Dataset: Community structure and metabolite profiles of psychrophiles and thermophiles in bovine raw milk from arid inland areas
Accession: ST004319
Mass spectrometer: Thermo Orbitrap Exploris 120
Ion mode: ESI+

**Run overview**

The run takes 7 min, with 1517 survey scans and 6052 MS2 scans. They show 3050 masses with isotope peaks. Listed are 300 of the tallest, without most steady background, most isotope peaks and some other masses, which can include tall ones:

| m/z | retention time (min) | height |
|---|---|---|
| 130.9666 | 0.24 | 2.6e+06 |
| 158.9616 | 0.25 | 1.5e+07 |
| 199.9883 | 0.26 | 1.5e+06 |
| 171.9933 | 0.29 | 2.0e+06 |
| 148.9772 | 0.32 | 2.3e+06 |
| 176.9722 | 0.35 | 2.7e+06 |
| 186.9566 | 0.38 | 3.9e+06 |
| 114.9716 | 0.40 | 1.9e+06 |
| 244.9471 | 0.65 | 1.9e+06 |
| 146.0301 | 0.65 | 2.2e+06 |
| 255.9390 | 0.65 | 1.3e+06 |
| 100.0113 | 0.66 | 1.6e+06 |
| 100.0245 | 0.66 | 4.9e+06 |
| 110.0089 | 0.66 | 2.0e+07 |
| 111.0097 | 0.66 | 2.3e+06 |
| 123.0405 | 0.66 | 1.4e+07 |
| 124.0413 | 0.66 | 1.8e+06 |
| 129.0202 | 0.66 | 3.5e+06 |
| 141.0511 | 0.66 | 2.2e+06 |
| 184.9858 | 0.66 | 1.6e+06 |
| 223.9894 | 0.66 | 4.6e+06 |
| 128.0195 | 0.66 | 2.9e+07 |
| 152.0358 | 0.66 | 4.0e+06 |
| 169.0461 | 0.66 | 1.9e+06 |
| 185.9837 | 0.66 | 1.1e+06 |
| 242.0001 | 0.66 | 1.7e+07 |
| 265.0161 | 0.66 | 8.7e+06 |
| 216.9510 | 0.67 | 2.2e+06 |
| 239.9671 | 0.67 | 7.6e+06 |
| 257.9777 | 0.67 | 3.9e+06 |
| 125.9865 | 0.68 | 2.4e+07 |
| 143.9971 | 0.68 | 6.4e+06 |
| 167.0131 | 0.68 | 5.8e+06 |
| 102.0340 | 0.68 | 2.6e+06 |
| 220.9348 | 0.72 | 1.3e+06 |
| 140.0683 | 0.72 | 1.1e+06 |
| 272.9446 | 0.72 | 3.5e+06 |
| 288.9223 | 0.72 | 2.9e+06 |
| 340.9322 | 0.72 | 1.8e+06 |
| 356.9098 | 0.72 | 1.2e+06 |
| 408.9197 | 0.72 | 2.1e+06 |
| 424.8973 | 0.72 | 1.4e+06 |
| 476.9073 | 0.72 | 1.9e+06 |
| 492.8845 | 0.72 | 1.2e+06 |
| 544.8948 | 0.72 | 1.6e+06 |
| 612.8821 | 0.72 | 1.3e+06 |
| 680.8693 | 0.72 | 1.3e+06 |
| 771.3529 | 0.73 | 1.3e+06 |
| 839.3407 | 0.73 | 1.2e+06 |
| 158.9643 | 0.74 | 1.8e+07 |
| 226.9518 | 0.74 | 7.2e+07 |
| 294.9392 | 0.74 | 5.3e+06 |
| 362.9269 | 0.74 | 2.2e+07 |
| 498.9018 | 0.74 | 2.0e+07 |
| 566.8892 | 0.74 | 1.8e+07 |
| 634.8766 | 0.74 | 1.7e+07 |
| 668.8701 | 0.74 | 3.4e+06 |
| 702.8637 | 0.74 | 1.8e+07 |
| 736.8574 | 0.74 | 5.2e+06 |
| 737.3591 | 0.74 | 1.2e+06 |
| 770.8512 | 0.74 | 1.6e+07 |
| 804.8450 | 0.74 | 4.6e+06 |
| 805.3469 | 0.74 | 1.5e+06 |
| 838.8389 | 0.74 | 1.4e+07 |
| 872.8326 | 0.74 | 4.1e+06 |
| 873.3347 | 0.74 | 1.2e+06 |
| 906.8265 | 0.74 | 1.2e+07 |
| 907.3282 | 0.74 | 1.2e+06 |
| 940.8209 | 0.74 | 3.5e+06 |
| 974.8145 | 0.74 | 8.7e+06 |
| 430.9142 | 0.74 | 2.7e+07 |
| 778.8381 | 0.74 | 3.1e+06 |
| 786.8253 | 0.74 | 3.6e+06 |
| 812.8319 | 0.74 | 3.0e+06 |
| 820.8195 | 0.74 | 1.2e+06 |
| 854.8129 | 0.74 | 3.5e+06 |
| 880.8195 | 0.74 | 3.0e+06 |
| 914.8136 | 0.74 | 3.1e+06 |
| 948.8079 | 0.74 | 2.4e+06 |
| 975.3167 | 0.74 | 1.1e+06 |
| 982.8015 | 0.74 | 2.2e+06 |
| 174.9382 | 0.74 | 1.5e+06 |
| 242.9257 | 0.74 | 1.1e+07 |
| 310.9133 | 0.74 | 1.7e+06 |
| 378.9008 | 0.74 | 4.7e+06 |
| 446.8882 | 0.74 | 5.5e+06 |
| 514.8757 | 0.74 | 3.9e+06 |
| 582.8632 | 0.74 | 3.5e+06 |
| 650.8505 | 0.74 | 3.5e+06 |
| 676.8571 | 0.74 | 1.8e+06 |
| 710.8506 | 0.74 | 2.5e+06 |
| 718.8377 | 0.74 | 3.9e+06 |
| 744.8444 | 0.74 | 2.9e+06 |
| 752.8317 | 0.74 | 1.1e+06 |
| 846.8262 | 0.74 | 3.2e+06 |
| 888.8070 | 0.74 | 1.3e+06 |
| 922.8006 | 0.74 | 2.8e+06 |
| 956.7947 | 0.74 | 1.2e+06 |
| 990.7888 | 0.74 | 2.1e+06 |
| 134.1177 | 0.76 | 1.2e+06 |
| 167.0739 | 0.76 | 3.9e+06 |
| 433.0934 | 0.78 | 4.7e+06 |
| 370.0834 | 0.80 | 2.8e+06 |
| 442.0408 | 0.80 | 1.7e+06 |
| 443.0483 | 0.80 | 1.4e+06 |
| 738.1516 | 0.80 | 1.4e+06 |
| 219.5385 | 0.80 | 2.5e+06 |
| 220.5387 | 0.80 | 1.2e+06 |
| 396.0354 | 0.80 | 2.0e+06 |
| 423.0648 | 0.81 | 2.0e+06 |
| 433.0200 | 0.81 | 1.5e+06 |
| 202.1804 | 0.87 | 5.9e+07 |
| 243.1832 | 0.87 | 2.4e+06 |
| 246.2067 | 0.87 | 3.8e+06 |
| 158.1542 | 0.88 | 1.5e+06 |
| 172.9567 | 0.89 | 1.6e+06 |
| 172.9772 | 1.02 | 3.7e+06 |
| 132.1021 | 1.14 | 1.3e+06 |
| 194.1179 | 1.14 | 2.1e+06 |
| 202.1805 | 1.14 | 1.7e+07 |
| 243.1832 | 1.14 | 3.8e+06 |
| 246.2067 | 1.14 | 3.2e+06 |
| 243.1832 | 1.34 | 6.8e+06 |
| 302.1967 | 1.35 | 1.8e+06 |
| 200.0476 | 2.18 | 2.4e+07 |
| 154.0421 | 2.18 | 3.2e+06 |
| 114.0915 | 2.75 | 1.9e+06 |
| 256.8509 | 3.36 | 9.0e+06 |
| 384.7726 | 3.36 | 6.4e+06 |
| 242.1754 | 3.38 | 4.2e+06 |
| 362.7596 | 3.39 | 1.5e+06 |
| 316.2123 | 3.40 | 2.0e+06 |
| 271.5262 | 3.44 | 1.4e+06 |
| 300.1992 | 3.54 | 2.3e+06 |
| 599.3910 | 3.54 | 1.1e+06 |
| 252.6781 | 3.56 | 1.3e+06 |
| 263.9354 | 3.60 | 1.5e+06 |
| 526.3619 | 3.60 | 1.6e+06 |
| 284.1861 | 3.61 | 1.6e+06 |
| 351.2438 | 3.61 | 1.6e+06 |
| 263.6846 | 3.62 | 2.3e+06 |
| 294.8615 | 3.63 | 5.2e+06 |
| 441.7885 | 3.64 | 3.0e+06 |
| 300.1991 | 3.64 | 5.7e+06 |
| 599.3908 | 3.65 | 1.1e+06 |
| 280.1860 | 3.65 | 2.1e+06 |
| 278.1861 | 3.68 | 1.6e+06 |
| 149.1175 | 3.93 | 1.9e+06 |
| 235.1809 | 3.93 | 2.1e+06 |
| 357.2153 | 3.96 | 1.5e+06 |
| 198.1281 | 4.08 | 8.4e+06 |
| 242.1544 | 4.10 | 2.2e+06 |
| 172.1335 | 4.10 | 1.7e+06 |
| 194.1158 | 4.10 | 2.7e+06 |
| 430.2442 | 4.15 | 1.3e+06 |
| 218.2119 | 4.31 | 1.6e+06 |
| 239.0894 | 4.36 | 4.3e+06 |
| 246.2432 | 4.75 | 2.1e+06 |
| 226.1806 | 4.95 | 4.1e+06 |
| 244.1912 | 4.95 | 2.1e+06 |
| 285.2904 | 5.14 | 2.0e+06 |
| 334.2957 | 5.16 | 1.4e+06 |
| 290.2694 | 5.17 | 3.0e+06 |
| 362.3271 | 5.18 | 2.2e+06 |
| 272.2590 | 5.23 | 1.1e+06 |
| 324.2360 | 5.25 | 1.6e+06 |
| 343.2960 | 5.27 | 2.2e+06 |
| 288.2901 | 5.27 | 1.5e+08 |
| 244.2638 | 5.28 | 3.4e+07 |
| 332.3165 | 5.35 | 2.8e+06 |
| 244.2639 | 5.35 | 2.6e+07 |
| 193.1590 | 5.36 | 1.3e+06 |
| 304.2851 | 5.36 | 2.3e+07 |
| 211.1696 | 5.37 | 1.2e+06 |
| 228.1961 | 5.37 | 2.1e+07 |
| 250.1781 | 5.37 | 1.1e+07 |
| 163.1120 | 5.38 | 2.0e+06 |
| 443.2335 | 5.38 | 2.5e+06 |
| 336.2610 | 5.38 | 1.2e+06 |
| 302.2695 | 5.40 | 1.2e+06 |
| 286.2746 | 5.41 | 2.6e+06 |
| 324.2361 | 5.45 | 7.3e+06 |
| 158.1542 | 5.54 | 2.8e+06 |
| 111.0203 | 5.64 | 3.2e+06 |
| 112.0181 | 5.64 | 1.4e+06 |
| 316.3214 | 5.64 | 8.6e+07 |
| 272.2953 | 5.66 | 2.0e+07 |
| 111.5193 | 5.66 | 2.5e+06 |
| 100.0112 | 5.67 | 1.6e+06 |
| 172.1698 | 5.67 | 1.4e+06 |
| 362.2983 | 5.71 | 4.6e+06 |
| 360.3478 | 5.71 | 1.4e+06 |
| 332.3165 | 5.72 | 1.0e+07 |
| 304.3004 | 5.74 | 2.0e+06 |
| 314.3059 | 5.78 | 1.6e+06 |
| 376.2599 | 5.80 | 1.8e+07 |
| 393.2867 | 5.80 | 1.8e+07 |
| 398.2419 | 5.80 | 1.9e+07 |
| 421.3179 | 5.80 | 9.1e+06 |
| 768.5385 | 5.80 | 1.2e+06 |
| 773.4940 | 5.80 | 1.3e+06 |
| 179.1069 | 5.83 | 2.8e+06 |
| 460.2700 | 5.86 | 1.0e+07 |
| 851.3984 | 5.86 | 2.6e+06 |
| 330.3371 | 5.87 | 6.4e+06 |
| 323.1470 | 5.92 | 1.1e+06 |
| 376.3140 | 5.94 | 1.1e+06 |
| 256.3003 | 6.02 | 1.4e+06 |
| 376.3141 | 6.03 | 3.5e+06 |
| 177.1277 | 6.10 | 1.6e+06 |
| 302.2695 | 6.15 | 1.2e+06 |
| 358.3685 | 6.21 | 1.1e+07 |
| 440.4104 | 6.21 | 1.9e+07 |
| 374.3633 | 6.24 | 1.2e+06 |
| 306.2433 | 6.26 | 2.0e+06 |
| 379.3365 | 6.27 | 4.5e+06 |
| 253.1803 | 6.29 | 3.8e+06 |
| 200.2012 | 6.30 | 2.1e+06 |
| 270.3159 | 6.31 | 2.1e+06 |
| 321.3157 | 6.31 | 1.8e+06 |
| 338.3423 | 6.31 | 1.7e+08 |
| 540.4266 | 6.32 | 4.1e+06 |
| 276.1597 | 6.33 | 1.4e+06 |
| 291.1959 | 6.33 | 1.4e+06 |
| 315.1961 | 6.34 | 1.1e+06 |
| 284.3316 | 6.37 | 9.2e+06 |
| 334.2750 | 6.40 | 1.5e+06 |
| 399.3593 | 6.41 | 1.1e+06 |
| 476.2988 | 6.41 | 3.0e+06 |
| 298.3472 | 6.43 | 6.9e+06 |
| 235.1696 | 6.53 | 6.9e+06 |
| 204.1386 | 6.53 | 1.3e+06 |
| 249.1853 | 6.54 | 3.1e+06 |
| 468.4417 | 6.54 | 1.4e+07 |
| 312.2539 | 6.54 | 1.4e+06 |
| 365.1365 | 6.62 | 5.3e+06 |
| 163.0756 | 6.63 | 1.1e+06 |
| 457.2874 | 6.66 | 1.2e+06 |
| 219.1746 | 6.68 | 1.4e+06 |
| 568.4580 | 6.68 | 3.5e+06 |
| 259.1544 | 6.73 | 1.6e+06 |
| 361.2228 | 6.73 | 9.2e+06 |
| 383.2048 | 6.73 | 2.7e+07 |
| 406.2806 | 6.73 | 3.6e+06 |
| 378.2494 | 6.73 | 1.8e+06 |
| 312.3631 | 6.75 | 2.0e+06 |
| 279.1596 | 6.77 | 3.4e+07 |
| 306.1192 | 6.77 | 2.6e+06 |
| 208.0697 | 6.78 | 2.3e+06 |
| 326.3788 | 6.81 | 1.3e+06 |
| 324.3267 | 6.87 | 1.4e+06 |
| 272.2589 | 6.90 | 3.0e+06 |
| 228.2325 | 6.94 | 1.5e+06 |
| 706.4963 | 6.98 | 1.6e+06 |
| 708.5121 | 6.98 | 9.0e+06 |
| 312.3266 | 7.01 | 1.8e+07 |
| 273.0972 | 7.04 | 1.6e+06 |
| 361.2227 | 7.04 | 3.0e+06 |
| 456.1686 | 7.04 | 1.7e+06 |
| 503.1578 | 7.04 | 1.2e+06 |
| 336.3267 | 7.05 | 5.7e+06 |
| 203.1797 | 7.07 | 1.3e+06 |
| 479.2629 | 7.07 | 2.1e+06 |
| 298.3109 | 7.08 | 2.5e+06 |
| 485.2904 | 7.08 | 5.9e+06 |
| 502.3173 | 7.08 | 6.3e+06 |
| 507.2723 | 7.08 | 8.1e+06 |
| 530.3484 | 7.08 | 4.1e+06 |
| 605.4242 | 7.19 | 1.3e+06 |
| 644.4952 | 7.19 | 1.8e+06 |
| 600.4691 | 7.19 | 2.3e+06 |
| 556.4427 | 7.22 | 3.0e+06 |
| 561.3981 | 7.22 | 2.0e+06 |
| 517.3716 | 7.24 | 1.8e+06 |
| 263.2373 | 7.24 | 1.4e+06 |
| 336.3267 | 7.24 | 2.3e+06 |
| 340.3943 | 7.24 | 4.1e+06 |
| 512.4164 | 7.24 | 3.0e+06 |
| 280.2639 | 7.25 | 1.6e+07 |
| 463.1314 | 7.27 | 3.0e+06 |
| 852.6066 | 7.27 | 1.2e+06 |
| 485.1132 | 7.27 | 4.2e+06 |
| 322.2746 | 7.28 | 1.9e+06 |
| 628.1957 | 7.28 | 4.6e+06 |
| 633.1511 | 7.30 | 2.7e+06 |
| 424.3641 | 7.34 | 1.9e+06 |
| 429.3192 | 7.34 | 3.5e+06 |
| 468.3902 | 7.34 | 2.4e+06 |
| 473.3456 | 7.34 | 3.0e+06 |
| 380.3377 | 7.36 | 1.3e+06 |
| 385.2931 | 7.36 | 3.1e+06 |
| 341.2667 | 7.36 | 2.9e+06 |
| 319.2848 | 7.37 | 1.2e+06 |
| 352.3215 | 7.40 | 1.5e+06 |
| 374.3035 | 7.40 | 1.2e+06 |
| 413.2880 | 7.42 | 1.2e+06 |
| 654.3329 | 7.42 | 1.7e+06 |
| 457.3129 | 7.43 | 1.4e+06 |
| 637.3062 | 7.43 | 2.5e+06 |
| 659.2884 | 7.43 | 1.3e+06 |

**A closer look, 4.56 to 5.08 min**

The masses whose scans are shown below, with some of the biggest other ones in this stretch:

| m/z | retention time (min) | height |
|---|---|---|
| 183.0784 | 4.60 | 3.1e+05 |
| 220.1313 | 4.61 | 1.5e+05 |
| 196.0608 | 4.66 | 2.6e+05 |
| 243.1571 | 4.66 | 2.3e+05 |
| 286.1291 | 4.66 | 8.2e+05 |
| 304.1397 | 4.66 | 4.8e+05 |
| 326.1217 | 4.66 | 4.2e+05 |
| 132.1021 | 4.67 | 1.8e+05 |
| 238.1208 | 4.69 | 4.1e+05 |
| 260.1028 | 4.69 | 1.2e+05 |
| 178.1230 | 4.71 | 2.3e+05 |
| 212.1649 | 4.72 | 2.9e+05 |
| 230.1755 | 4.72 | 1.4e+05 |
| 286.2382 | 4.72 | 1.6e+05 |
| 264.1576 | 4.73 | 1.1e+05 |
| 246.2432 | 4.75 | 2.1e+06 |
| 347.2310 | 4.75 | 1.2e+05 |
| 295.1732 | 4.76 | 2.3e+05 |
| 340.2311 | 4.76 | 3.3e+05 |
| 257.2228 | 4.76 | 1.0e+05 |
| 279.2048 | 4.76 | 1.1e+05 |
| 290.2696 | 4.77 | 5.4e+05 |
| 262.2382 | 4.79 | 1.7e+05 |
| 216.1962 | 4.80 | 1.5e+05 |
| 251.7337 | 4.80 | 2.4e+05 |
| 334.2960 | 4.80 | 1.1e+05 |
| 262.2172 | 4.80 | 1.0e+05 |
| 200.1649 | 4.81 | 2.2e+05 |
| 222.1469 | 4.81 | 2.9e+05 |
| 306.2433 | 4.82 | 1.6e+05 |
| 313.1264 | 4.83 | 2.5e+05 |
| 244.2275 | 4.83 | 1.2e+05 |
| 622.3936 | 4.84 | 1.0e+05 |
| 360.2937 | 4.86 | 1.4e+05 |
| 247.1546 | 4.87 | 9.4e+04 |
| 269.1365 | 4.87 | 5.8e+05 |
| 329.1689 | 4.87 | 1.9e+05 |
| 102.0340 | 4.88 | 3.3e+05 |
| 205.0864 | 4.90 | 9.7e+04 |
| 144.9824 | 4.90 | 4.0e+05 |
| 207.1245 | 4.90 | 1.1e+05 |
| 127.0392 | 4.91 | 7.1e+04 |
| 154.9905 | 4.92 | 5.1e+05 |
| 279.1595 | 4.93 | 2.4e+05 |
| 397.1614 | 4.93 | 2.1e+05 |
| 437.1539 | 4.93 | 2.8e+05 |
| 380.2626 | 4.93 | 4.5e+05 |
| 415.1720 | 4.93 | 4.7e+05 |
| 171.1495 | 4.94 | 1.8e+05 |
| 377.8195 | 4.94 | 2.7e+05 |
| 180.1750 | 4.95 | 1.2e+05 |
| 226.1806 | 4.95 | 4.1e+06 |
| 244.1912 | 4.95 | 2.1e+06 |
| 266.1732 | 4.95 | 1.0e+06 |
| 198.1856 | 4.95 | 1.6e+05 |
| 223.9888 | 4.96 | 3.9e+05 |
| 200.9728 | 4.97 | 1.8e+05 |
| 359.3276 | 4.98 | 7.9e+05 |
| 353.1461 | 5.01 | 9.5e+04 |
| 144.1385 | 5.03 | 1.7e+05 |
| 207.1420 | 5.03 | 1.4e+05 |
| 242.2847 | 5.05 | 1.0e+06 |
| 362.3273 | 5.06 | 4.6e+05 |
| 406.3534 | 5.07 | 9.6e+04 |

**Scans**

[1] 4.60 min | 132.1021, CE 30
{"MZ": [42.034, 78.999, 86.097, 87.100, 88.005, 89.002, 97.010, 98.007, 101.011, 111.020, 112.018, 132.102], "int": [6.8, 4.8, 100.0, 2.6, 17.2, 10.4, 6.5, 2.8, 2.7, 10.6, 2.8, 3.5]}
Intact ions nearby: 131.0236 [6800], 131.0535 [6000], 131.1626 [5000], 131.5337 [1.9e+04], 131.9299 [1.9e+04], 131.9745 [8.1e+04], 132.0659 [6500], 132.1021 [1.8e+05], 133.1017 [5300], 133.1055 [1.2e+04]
Ion C6H14NO2+, likely [M+H]+ of C6H13NO2; structure open. (p = 0.97). Likely class: Carboxylic acids and derivatives.
Candidates for C6H13NO2 [M+H]+, with the chance of each: 0.13 Leucine, CC(C)CC(N)C(=O)O | 0.06 Isoleucine, CCC(C)C(N)C(=O)O | 0.04 Norleucine, CCCCC(N)C(=O)O | 0.77 not listed
Fragment ions: 132.102 precursor | 86.097 C5H12N+ | 42.034 C2H4N+

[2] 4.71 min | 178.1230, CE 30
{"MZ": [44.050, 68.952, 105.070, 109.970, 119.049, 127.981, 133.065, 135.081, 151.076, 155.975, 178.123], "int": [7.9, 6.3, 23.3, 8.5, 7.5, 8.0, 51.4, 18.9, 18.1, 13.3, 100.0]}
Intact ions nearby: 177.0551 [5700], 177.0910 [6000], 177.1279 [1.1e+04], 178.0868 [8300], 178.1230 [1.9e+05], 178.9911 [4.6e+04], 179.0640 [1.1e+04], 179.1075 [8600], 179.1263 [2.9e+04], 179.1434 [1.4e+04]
Ion formula C11H16NO+; adduct and structure open. (p = 0.99).
Fragment ions: 178.123 precursor | 135.081 C9H11O+ | 133.065 C9H9O+ | 119.049 C8H7O+ | 105.070 C8H9+ | 44.050 C2H6N+

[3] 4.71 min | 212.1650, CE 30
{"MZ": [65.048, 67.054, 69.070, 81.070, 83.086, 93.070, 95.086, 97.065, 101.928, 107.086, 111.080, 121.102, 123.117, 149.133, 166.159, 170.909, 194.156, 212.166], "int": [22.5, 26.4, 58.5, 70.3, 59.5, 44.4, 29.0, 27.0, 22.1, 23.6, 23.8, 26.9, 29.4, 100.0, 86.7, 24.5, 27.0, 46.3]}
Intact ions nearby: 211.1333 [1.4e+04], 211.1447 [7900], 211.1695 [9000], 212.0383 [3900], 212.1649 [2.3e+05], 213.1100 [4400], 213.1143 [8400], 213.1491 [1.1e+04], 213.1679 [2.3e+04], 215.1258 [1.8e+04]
Ion formula C12H22NO2+; adduct and structure open. (p = 1.00).
Fragment ions: 212.166 precursor | 166.159 C11H20N+ | 149.133 C11H17+ | 123.117 C9H15+ | 121.102 C9H13+ | 111.080 C7H11O+ | 107.086 C8H11+ | 97.065 C6H9O+ | 95.086 C7H11+ | 93.070 C7H9+ | 83.086 C6H11+ | 81.070 C6H9+ | 69.070 C5H9+ | 67.054 C5H7+

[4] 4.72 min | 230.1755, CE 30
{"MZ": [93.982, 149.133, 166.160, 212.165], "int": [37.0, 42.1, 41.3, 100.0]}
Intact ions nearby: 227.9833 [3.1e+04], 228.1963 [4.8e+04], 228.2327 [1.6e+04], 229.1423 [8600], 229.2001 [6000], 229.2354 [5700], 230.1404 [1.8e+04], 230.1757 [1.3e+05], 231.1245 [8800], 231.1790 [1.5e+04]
Ion C12H24NO3+, likely [M+H]+ of C12H23NO3; structure open. (p = 0.95).
Fragment ions: 212.165 C12H22NO2+ | 166.160 C11H20N+ | 149.133 C11H17+

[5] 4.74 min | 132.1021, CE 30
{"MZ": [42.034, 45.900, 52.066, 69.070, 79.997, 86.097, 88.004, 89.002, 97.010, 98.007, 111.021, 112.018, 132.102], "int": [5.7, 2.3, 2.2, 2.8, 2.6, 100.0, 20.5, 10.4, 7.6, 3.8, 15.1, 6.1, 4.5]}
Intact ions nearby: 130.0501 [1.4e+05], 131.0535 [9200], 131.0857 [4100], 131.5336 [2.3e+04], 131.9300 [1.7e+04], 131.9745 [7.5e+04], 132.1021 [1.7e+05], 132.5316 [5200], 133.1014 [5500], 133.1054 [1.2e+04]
Ion C6H14NO2+, likely [M+H]+ of C6H13NO2; structure open. (p = 0.98). Likely class: Carboxylic acids and derivatives.
Candidates for C6H13NO2 [M+H]+, with the chance of each: 0.13 Leucine, CC(C)CC(N)C(=O)O | 0.06 Isoleucine, CCC(C)C(N)C(=O)O | 0.04 Norleucine, CCCCC(N)C(=O)O | 0.77 not listed
Fragment ions: 132.102 precursor | 86.097 C5H12N+ | 42.034 C2H4N+

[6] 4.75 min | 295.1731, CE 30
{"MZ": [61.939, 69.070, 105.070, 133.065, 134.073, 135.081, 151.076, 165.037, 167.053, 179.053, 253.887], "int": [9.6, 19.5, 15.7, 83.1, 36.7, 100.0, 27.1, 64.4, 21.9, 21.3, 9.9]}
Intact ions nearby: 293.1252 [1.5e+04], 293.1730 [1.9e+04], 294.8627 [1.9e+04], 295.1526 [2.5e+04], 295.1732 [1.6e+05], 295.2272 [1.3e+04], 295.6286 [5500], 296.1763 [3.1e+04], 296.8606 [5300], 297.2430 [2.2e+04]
Best ion formula, uncertain: C17H27O2S+. (p = 0.79).
Fragment ions: 179.053 C10H11OS+ | 167.053 C9H11OS+ | 165.037 C9H9OS+ | 151.076 C9H11O2+ | 135.081 C9H11O+ | 134.073 C9H10O+• | 133.065 C9H9O+ | 105.070 C8H9+ | 69.070 C5H9+

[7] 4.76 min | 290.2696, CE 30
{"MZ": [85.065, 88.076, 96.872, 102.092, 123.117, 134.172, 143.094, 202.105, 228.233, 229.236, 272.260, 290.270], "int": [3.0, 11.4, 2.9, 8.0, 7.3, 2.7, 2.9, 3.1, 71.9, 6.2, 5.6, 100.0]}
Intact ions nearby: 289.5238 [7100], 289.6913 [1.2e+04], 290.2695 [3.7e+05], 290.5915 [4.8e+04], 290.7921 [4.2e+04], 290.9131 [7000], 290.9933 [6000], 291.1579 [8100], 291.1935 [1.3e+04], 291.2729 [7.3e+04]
Ion C16H36NO3+, likely [M+H]+ of C16H35NO3; structure open. (p = 0.79).
Candidates for C16H35NO3 [M+H]+, with the chance of each: 0.23 N,N-bis(2-hydroxyethyl)dodecan-1-amine oxide, CCCCCCCCCCCC[N+]([O-])(CCO)CCO | 0.21 2-[decyl-[2-(2-hydroxyethoxy)ethyl]amino]ethanol, CCCCCCCCCCN(CCO)CCOCCO | 0.05 1-[bis(2-hydroxyethyl)amino]dodecan-2-ol, CCCCCCCCCCC(O)CN(CCO)CCO | 0.51 not listed
Fragment ions: 290.270 precursor | 228.233 C14H30NO+ | 123.117 C9H15+ | 102.092 C5H12NO+ | 88.076 C4H10NO+ | 85.065 C5H9O+

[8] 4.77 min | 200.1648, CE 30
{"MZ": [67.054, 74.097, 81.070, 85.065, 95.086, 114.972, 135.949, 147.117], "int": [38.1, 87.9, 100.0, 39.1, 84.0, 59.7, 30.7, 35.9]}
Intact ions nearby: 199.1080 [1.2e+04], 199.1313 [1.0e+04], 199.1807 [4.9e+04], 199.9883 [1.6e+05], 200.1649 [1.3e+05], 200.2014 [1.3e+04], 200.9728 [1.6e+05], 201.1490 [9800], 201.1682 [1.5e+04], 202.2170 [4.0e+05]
Ion formula C11H22NO2+; adduct and structure open. (p = 1.00).
Fragment ions: 147.117 C11H15+ | 95.086 C7H11+ | 85.065 C5H9O+ | 81.070 C6H9+ | 67.054 C5H7+

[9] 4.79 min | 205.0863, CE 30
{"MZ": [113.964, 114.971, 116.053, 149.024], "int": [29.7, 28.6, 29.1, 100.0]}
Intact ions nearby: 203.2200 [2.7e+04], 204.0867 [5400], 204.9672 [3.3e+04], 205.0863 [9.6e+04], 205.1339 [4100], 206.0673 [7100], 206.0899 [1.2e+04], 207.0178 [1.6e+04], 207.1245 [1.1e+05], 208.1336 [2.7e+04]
Ion formula C12H13O3+; adduct and structure open. (p = 0.95).
Candidates for C12H14O4 [M+H-H2O]+, with the chance of each: 0.12 Monobutyl phthalate, CCCCOC(=O)c1ccccc1C(=O)O | 0.88 not listed
Fragment ions: 149.024 C8H5O3+

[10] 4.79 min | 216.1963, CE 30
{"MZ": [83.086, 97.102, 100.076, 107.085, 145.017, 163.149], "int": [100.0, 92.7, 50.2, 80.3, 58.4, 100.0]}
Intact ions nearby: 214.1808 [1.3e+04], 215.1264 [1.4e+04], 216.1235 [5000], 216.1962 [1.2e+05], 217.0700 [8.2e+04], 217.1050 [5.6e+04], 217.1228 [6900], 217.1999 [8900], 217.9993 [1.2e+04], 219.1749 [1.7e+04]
Ion formula C12H26NO2+; adduct and structure open. (p = 0.97).
Fragment ions: 163.149 C12H19+ | 107.085 C8H11+ | 100.076 C5H10NO+ | 97.102 C7H13+ | 83.086 C6H11+

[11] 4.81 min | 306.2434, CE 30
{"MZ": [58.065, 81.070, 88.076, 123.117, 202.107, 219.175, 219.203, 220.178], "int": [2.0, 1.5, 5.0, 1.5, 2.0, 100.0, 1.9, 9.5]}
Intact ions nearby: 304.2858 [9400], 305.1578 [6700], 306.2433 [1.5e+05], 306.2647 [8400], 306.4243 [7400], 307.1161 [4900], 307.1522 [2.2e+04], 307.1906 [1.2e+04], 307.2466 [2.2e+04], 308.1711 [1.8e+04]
Ion formula C19H32NO2+; adduct and structure open. (p = 1.00). Likely class: Benzene and substituted derivatives.
Fragment ions: 219.175 C15H23O+ | 88.076 C4H10NO+

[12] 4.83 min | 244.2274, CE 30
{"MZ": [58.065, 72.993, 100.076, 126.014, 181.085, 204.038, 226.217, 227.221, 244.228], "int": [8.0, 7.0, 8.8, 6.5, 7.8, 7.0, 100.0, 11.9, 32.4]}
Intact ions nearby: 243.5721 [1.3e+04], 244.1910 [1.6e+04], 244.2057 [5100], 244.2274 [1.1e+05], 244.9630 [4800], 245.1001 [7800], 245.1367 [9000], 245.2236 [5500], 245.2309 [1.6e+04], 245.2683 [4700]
Ion C14H30NO2+, likely [M+H]+ of C14H29NO2; structure open. (p = 0.92).
Fragment ions: 244.228 precursor | 226.217 C14H28NO+ | 100.076 C5H10NO+ | 58.065 C3H8N+

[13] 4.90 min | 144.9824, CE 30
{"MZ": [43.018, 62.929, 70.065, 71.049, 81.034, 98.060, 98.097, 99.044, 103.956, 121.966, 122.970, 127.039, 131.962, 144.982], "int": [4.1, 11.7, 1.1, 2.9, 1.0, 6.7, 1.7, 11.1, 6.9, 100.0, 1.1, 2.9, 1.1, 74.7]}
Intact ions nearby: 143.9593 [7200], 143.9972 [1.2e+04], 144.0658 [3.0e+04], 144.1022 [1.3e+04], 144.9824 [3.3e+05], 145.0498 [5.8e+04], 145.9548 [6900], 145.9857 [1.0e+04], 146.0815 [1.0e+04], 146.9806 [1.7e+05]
Likely inorganic or metal-containing ion. (p = 0.80)

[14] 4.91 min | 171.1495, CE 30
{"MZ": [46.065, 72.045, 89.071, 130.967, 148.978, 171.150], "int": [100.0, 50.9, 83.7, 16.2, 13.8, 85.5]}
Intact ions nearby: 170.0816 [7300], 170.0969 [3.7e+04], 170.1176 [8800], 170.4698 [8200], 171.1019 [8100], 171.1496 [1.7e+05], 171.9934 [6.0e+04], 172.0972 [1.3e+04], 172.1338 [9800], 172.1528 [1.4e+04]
[M+H]+ of C9H18N2O, probably 3-Cyclohexyl-1,1-dimethylurea, CN(C)C(=O)NC1CCCCC1. (p = 0.89). Likely class: Organic carbonic acids and derivatives.
Candidates for C9H18N2O [M+H]+, with the chance of each: 0.89 3-Cyclohexyl-1,1-dimethylurea, CN(C)C(=O)NC1CCCCC1 | 0.11 not listed
Fragment ions: 171.150 precursor | 89.071 C3H9N2O+ | 72.045 C3H6NO+ | 46.065 C2H8N+

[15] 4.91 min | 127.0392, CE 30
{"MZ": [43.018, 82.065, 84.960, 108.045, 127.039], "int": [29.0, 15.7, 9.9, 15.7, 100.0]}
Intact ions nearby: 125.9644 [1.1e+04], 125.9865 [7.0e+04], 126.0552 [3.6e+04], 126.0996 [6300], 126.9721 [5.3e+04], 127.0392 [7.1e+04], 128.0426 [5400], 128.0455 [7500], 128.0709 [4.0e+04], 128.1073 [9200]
Ion formula C6H7O3+; adduct and structure open.

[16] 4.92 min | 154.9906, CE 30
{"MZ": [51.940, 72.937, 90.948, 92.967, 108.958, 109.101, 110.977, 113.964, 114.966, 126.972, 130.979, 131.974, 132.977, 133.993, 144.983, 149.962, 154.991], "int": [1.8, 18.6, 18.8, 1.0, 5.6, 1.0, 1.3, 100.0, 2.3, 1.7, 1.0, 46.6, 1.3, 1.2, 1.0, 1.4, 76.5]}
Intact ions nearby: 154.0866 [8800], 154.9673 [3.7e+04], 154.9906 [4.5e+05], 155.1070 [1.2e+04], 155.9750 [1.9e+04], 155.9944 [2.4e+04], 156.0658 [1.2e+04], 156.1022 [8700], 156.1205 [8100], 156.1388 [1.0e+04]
Likely inorganic or metal-containing ion. (p = 0.80)

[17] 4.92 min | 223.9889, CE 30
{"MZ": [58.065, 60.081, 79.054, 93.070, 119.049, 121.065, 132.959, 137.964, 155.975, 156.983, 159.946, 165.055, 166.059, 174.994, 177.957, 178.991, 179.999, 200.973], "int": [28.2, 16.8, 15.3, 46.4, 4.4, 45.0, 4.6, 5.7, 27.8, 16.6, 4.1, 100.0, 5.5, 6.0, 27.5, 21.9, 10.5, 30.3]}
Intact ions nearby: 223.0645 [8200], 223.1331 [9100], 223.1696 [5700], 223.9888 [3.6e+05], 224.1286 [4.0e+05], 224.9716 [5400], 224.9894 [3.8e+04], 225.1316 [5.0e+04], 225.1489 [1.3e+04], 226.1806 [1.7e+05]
Formula: undetermined. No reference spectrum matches. The spectrum may be mixed.

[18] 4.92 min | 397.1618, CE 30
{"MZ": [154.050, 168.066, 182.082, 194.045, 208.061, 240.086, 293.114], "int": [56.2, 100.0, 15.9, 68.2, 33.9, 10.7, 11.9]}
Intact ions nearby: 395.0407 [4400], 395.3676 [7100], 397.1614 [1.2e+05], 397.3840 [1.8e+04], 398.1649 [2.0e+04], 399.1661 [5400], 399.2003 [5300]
Ion formula C18H25N2O8+; adduct and structure open. (p = 0.91).
Fragment ions: 293.114 C14H17N2O5+ | 208.061 C10H10NO4+ | 194.045 C9H8NO4+ | 182.082 C9H12NO3+ | 168.066 C8H10NO3+ | 154.050 C7H8NO3+

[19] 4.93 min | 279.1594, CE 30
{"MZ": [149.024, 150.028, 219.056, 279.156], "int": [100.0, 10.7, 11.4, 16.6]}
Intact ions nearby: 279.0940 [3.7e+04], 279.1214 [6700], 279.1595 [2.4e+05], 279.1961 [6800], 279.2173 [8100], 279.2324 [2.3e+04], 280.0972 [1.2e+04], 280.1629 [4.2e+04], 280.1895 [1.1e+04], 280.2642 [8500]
Ion C16H23O4+, likely [M+H]+ of C16H22O4; structure open. (p = 0.76). Likely class: Benzene and substituted derivatives.
Fragment ions: 279.156 precursor | 149.024 C8H5O3+

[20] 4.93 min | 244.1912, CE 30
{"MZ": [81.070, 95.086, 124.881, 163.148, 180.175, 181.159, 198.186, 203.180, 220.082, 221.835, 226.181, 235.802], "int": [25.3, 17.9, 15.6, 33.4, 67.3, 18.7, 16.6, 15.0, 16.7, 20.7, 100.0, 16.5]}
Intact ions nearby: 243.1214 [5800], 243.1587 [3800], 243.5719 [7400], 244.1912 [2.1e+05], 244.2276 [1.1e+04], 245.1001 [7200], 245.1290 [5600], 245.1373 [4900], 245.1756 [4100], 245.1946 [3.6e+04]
Ion C13H26NO3+, likely [M+H]+ of C13H25NO3; structure open. (p = 0.90).
Candidates for C13H25NO3 [M+H]+, with the chance of each: 0.08 13-amino-13-oxotridecanoic acid, NC(=O)CCCCCCCCCCCC(=O)O (in silico) | 0.05 N-Undecanoylglycine, CCCCCCCCCCC(=O)NCC(=O)O | 0.04 NCCCC(=O)CCCCCCCCC(=O)O (in silico) | 0.83 not listed
Fragment ions: 226.181 C13H24NO2+ | 198.186 C12H24NO+ | 181.159 C12H21O+ | 180.175 C12H22N+ | 163.148 C12H19+ | 95.086 C7H11+ | 81.070 C6H9+

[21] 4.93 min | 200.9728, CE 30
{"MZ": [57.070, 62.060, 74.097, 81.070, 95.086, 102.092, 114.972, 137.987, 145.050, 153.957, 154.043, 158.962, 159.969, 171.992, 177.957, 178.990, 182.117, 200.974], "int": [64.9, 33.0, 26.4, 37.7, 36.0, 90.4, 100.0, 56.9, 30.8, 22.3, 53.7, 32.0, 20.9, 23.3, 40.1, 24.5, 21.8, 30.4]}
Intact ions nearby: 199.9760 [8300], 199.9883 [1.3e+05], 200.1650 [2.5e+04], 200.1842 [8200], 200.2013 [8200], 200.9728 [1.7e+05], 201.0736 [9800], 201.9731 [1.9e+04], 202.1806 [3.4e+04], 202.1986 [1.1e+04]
Precursor loses C2H2O to 158.962, C3H2O3 to 114.972. Formula: undetermined. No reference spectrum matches.

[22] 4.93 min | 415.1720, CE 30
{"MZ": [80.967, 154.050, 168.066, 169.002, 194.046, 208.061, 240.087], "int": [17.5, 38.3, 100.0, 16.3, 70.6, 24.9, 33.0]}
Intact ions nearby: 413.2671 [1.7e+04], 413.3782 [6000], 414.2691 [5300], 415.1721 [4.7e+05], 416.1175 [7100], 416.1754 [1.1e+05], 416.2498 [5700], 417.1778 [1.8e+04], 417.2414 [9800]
Best ion formula, uncertain: C18H27N2O9+. This ion alone may not settle the call. (p = 0.83).
Fragment ions: 240.087 C11H14NO5+ | 208.061 C10H10NO4+ | 194.046 C9H8NO4+ | 168.066 C8H10NO3+ | 154.050 C7H8NO3+

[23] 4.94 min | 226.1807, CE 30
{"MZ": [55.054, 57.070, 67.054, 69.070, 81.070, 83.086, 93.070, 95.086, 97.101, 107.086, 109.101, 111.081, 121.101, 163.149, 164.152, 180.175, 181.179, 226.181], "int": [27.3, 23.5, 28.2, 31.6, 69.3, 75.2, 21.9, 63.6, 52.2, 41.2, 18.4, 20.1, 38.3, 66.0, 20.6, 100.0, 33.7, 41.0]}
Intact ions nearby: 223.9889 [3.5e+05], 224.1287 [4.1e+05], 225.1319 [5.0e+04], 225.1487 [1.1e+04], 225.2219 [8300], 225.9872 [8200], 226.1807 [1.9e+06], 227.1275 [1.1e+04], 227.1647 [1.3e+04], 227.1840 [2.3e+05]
Comes out with scan 20, and the two masses fit one molecule, C13H25NO3, as [M+H]+ there and [M+H-H2O]+ here. So this ion is probably C13H24NO2+.
Fragment ions: 226.181 precursor | 180.175 C12H22N+ | 163.149 C12H19+ | 121.101 C9H13+ | 111.081 C7H11O+ | 109.101 C8H13+ | 107.086 C8H11+ | 97.101 C7H13+ | 95.086 C7H11+ | 93.070 C7H9+ | 83.086 C6H11+ | 81.070 C6H9+ | 69.070 C5H9+ | 67.054 C5H7+ | 57.070 C4H9+ | 55.054 C4H7+

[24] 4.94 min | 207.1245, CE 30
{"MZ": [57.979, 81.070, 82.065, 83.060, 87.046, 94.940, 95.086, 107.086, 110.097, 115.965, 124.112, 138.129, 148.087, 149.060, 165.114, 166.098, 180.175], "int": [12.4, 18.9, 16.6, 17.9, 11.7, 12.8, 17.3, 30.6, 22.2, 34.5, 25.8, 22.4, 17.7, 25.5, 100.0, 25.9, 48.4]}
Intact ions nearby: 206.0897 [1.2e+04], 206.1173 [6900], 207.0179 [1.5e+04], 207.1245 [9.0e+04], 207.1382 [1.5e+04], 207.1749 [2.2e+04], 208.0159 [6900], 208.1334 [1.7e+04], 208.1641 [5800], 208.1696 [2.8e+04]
Best ion formula, uncertain: C10H15N4O+. (p = 0.61).
Fragment ions: 166.098 C8H12N3O+ | 165.114 C8H13N4+ | 148.087 C8H10N3+ | 124.112 C8H14N+ | 110.097 C7H12N+ | 107.086 C8H11+ | 95.086 C7H11+ | 83.060 C4H7N2+ | 82.065 C5H8N+ | 81.070 C6H9+

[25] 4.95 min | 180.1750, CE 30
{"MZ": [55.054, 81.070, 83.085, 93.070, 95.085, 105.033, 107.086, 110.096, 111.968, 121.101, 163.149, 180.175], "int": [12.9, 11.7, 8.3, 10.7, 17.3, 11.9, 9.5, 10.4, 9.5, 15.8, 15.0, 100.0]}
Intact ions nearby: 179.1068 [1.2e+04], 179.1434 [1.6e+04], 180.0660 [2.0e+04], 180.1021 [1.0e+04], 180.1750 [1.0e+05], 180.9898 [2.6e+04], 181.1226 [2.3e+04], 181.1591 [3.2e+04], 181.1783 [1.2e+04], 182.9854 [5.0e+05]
Appears at about the same time as scan 20, which has this ion among its fragments, so it may be a piece formed before the scan. Without that clue: Ion formula C12H22N+; adduct and structure open. May be an in-source fragment. (p = 1.00).
Fragment ions: 180.175 precursor | 163.149 C12H19+ | 121.101 C9H13+ | 110.096 C7H12N+ | 107.086 C8H11+ | 95.085 C7H11+ | 93.070 C7H9+ | 83.085 C6H11+ | 81.070 C6H9+ | 55.054 C4H7+

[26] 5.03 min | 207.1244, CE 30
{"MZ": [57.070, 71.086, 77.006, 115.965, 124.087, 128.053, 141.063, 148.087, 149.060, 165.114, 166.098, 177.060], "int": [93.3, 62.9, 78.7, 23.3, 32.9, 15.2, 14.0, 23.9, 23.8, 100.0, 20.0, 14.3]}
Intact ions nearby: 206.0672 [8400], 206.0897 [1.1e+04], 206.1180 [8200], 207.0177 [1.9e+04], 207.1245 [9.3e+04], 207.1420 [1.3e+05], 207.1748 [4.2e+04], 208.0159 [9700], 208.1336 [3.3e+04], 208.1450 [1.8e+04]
Best ion formula, uncertain: C10H15N4O+. (p = 0.61) The spectrum may be mixed.
Fragment ions: 166.098 C8H12N3O+ | 165.114 C8H13N4+ | 149.060 C7H7N3O+• | 148.087 C8H10N3+ | 124.087 C6H10N3+ | 71.086 C5H11+ | 57.070 C4H9+

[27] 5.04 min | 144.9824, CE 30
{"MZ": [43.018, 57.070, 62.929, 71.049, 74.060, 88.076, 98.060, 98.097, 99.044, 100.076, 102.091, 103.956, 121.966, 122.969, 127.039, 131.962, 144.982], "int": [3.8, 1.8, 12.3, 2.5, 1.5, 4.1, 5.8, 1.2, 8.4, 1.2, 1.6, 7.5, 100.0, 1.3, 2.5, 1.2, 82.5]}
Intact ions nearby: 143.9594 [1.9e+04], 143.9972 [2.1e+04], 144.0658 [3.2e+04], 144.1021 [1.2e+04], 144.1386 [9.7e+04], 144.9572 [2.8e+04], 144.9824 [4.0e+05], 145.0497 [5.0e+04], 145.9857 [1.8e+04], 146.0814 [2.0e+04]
Likely inorganic or metal-containing ion. This scan alone may not settle the call. (p = 0.78)

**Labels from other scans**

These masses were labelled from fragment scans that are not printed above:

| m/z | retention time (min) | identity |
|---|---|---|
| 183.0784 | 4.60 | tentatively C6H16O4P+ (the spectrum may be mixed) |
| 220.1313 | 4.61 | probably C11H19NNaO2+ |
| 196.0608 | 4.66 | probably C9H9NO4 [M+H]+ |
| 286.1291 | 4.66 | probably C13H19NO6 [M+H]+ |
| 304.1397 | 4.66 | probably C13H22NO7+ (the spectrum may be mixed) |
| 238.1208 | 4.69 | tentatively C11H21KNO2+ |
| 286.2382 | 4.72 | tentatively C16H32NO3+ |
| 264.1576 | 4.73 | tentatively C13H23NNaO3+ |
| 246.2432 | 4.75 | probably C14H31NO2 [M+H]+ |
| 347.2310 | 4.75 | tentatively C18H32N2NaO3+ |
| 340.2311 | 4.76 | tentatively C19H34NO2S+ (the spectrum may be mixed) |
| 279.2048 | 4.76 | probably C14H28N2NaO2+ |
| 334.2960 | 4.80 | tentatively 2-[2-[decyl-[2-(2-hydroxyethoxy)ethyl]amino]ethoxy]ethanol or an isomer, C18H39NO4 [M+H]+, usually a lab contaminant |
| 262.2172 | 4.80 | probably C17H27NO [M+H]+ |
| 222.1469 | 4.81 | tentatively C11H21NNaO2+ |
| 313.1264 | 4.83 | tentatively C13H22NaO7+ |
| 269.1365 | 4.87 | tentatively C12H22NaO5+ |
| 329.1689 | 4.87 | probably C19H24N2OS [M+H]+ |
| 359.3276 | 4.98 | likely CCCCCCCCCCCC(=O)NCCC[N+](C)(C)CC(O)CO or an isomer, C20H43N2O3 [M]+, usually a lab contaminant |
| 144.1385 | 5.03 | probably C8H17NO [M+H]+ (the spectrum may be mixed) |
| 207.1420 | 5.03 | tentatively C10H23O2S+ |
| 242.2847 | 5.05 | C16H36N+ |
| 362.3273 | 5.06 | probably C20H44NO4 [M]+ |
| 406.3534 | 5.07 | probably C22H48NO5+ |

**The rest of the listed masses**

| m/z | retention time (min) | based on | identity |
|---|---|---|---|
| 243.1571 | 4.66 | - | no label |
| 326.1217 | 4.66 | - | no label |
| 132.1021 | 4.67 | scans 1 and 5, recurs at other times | probably C6H13NO2 [M+H]+ (perhaps background, or a peak's tail) |
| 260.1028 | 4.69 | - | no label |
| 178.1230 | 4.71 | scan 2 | C11H16NO+ |
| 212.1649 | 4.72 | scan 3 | C12H22NO2+ |
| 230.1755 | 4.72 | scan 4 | probably C12H23NO3 [M+H]+ |
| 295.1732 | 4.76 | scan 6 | tentatively C17H27O2S+ |
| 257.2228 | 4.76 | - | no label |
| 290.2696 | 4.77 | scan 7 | probably C16H35NO3 [M+H]+ |
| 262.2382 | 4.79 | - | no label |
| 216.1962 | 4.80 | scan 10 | C12H26NO2+ |
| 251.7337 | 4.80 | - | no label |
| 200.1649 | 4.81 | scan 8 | C11H22NO2+ |
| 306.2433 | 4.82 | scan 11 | C19H32NO2+ |
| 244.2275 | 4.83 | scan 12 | probably C14H29NO2 [M+H]+ |
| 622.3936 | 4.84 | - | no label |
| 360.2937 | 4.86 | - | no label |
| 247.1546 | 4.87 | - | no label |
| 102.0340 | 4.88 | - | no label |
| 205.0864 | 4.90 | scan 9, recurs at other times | C12H13O3+ (perhaps background, or a peak's tail) |
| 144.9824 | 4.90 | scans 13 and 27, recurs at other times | probably an inorganic or metal-containing ion (perhaps background, or a peak's tail) |
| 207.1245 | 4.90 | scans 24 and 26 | tentatively C10H15N4O+ |
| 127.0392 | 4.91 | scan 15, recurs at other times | probably C6H7O3+ (perhaps background, or a peak's tail) |
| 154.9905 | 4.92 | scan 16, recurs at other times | probably an inorganic or metal-containing ion (perhaps background, or a peak's tail) |
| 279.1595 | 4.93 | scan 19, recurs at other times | probably C16H22O4 [M+H]+ (perhaps background, or a peak's tail) |
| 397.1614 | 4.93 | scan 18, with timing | probably [M+H-H2O]+ of the molecule that gives 415.1720 (tentatively C18H26N2O9) |
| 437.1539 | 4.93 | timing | probably [M+Na]+ of the molecule that gives 415.1720 (tentatively C18H26N2O9) |
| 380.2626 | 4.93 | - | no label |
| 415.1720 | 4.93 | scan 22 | tentatively C18H27N2O9+, which with 437.1539 and 397.1614 fits [M+H]+ of C18H26N2O9 |
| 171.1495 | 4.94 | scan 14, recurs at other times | likely 3-Cyclohexyl-1,1-dimethylurea, C9H18N2O [M+H]+ (perhaps background, or a peak's tail) |
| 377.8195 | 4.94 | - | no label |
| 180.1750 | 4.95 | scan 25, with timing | C12H22N+, probably an in-source fragment of the molecule that gives 244.1912 (C13H25NO3) |
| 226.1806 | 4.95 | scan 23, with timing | probably [M+H-H2O]+ of the molecule that gives 244.1912 (C13H25NO3) |
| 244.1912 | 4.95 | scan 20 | probably C13H25NO3 [M+H]+ |
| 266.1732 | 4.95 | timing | probably [M+Na]+ of the molecule that gives 244.1912 (C13H25NO3) |
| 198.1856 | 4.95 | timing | probably an in-source fragment of the molecule that gives 244.1912 (C13H25NO3) |
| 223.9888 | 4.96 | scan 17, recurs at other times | no label (perhaps background, or a peak's tail) |
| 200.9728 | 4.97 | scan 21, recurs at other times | no label (perhaps background, or a peak's tail) |
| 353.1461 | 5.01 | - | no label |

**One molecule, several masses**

- At 4.93 min, 3 masses probably come from one molecule, C18H26N2O9: 415.1720 [M+H]+, 437.1539 [M+Na]+ and 397.1614 [M+H-H2O]+.
- At 4.95 min, 5 masses probably come from one molecule, C13H25NO3: 244.1912 [M+H]+, 266.1732 [M+Na]+, 226.1806 [M+H-H2O]+, 180.1750 fragment and 198.1856 fragment.